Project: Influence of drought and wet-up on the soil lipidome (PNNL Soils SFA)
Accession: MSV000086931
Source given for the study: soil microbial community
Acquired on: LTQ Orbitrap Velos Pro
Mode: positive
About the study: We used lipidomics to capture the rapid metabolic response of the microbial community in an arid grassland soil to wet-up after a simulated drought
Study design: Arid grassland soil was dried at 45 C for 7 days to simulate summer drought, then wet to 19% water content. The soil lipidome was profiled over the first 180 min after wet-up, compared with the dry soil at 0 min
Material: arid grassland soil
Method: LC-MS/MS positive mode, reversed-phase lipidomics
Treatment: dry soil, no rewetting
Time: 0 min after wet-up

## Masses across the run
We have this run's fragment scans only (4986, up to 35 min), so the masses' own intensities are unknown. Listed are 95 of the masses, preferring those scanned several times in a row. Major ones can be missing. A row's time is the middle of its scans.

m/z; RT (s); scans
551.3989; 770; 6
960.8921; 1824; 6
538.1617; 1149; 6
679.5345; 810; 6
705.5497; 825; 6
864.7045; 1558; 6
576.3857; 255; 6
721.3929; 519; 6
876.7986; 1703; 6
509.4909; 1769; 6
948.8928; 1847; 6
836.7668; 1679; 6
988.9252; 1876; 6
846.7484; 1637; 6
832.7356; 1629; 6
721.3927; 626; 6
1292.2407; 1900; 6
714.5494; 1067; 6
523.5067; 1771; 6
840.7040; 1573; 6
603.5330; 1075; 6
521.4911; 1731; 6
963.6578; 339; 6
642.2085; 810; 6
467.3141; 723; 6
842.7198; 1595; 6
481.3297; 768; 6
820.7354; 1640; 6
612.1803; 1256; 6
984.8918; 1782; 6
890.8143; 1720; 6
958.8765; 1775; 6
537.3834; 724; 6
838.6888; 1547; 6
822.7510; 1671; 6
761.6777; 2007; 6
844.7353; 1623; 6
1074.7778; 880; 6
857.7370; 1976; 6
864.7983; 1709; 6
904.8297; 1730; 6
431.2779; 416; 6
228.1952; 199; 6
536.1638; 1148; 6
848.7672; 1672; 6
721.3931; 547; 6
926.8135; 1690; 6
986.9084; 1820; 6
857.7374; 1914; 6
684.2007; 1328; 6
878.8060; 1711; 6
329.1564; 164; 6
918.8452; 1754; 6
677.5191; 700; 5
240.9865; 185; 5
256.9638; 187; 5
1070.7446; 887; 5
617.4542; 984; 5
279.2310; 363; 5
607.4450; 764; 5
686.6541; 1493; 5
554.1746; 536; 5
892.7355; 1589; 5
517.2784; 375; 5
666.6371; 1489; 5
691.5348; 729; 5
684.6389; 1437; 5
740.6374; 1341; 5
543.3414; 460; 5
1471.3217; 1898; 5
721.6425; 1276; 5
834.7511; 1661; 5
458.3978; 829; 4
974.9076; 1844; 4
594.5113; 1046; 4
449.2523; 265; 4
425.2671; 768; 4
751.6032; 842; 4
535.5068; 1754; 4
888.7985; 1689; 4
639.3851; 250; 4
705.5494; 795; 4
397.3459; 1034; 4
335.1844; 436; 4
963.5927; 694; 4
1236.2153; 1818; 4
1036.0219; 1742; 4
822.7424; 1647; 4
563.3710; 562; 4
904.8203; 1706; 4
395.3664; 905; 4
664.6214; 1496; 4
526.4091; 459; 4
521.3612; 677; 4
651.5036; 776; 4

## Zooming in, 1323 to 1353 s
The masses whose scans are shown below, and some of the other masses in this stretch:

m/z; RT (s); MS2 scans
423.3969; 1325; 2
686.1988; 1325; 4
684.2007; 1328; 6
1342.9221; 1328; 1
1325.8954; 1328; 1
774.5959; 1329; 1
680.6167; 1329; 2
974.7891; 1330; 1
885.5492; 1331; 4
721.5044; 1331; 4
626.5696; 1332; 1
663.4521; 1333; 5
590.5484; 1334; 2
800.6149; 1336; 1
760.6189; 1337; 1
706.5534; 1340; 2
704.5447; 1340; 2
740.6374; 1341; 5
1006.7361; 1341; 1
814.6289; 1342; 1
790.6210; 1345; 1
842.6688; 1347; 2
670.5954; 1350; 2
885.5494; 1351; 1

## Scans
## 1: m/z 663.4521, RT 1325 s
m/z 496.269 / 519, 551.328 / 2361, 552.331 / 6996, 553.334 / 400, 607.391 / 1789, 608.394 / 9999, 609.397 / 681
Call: Ion C42H64O4P+, likely [M+H]+ of C42H63O4P; structure open.

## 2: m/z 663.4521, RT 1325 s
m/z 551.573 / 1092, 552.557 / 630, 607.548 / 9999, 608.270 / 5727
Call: Best ion formula, uncertain: C42H64O4P+. A better scan would help confirm this. Much of the strong signal is not assigned to this ion.

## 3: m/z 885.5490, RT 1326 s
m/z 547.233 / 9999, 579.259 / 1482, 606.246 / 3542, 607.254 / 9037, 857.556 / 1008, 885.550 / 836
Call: Tentatively Pheophytin-b, C=Cc1c(C)c2cc3nc(c4c5[nH]c(cc6nc(cc1[nH]2)C(C=O)=C6CC)c(C)c5C(=O)C4C(=O)OC)C(CCC(=O)OCC=C(C)CCCC(C)CCCC(C)CCCC(C)C)C3C or a related isomer (C55H72N4O6, [M+H]+).
Fragment ions:
547.233 C33H31N4O4+
579.259 C34H35N4O5+
606.246 C35H34N4O6+•
607.254 C35H35N4O6+
857.556 C54H73N4O5+ (CO lost)
885.550 C55H73N4O6+ (precursor)

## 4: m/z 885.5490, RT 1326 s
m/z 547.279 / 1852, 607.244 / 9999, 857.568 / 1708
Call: Ion C55H73N4O6+, likely [M+H]+ of C55H72N4O6; structure open. Much of the strong signal is not assigned to this ion.

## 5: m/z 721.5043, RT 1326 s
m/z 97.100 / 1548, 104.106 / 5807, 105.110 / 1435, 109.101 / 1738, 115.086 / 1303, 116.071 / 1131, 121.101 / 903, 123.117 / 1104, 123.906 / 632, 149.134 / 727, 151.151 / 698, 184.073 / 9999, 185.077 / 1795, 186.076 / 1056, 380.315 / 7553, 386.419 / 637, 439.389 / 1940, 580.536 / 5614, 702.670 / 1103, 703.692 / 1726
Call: Small ions: 123.117 C9H15+, 121.101 C9H13+, 116.071 C5H10NO2+, 115.086 C5H11N2O+, 109.101 C8H13+, 104.106 C5H14NO+, 97.100 C7H13+. Commonly read as 104.106 (choline), though other structures fit.

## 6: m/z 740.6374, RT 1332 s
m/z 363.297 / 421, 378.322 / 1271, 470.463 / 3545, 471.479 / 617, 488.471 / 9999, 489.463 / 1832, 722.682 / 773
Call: The ion is C44H86NO7+. A better scan would help confirm this.

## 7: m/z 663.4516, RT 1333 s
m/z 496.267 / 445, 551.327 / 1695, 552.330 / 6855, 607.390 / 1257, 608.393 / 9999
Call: Ion C42H64O4P+, likely [M+H]+ of C42H63O4P; structure open.

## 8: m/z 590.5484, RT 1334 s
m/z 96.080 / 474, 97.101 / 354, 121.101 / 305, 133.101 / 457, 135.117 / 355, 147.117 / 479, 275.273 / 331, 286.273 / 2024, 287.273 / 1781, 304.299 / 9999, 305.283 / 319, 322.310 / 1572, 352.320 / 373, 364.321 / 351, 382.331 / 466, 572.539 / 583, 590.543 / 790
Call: The ion is C38H72NO3+.
Fragment ions:
96.080 C6H10N+
133.101 C10H13+
147.117 C11H15+
286.273 C17H36NO2+
287.273 C21H35+
304.299 C21H38N+
322.310 C21H40NO+
382.331 C23H44NO3+
572.539 C38H70NO2+ (H2O lost)
590.543 C38H72NO3+ (precursor)

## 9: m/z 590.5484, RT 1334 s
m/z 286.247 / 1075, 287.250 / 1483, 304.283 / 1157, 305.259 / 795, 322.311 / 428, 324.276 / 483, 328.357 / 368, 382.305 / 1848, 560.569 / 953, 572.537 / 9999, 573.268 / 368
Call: A weak lead: Cer 38:3;O2, C38H71NO3, [M+H]+. A better scan would help confirm this.
Fragment ions:
304.283 C17H38NO3+
572.537 C38H70NO2+ (H2O lost)

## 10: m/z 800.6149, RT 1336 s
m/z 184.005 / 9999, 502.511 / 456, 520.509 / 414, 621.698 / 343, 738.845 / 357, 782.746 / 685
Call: Best ion formula, uncertain: C45H87NO8P+. A better scan would help confirm this. Much of the strong signal is not assigned to this ion.

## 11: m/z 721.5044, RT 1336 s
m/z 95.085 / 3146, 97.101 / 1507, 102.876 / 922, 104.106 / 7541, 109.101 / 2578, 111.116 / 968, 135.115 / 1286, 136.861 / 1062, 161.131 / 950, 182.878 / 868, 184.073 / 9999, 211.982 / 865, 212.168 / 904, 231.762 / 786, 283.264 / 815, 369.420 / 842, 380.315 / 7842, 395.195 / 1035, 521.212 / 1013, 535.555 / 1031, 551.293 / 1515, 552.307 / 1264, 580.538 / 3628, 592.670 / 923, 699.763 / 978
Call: Small ions: 111.116 C8H15+, 109.101 C8H13+, 104.106 C5H14NO+, 97.101 C7H13+, 95.085 C7H11+. Commonly read as 104.106 (choline), though other structures fit.

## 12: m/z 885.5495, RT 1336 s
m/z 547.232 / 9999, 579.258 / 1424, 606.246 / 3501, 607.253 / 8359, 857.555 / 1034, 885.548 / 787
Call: Tentatively Pheophytin-b, C=Cc1c(C)c2cc3nc(c4c5[nH]c(cc6nc(cc1[nH]2)C(C=O)=C6CC)c(C)c5C(=O)C4C(=O)OC)C(CCC(=O)OCC=C(C)CCCC(C)CCCC(C)CCCC(C)C)C3C or a related isomer (C55H72N4O6, [M+H]+).
Fragment ions:
547.232 C33H31N4O4+
579.258 C34H35N4O5+
606.246 C35H34N4O6+•
607.253 C35H35N4O6+
857.555 C54H73N4O5+ (CO lost)
885.548 C55H73N4O6+ (precursor)

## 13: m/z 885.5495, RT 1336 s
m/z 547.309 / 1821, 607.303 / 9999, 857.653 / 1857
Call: Tentatively Pheophytin-b, C=Cc1c(C)c2cc3nc(c4c5[nH]c(cc6nc(cc1[nH]2)C(C=O)=C6CC)c(C)c5C(=O)C4C(=O)OC)C(CCC(=O)OCC=C(C)CCCC(C)CCCC(C)CCCC(C)C)C3C or a related isomer (C55H72N4O6, [M+H]+). A better scan would help confirm this.
Fragment ions:
547.309 C40H39N2+
607.303 C39H43O6+

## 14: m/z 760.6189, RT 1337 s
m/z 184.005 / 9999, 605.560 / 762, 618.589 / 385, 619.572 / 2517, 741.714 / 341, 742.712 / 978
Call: Best ion formula, uncertain: C43H87NO7P+. A better scan would help confirm this.

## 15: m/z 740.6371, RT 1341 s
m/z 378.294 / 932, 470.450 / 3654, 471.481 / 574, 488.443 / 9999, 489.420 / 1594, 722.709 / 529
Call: The ion is C44H86NO7+. A better scan would help confirm this.

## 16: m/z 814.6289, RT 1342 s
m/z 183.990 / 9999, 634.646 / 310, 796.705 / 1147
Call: Best ion formula, uncertain: C46H89NO8P+.

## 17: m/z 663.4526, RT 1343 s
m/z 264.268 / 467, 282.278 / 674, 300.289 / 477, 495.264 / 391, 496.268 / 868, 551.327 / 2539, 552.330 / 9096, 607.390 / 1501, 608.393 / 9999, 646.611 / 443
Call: Ion C42H64O4P+, likely [M+H]+ of C42H63O4P; structure open.

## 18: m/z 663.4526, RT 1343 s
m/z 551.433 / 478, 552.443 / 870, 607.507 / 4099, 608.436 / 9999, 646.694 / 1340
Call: Tentatively Tris(2,4-di-tert-butylphenyl)phosphate, CC(C)(C)c1ccc(OP(=O)(Oc2ccc(C(C)(C)C)cc2C(C)(C)C)Oc2ccc(C(C)(C)C)cc2C(C)(C)C)c(C(C)(C)C)c1 (C42H63O4P, [M+H]+). A better scan would help confirm this.
Candidates for C42H63O4P [M+H]+, with the chance of each:
Tris(2,4-di-tert-butylphenyl)phosphate, CC(C)(C)c1ccc(OP(=O)(Oc2ccc(C(C)(C)C)cc2C(C)(C)C)Oc2ccc(C(C)(C)C)cc2C(C)(C)C)c(C(C)(C)C)c1 (0.55)
none of these (0.45)
Fragment ions:
608.436 C39H61O3P+•

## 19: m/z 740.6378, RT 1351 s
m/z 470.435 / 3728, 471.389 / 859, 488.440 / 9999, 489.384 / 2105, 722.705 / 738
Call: The ion is C44H86NO7+. Likely class: Glycerolipids. A better scan would help confirm this.

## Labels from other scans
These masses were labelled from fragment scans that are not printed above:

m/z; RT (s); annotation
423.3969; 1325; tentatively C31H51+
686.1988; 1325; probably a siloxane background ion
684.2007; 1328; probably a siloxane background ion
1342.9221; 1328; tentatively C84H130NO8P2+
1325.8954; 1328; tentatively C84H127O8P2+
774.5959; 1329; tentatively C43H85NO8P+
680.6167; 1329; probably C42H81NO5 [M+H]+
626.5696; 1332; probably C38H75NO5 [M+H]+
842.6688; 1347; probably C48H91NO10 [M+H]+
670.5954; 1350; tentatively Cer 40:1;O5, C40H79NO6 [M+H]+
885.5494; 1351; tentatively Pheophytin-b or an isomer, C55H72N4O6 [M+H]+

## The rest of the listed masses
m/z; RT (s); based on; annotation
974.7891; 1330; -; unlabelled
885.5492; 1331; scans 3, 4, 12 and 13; tentatively Pheophytin-b or an isomer, C55H72N4O6 [M+H]+
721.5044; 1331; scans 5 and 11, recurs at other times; unlabelled (perhaps background, or a peak's tail)
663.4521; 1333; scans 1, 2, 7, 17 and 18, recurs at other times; tentatively Tris(2,4-di-tert-butylphenyl)phosphate, C42H63O4P [M+H]+, usually a lab contaminant (perhaps background, or a peak's tail)
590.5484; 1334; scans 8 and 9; tentatively Cer 38:3;O2, C38H71NO3 [M+H]+
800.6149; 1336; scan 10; tentatively C45H87NO8P+ (the spectrum may be mixed)
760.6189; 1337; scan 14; tentatively C43H87NO7P+
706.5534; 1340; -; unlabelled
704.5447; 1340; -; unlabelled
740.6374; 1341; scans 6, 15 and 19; probably C44H86NO7+
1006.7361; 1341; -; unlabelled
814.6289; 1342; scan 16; tentatively C46H89NO8P+
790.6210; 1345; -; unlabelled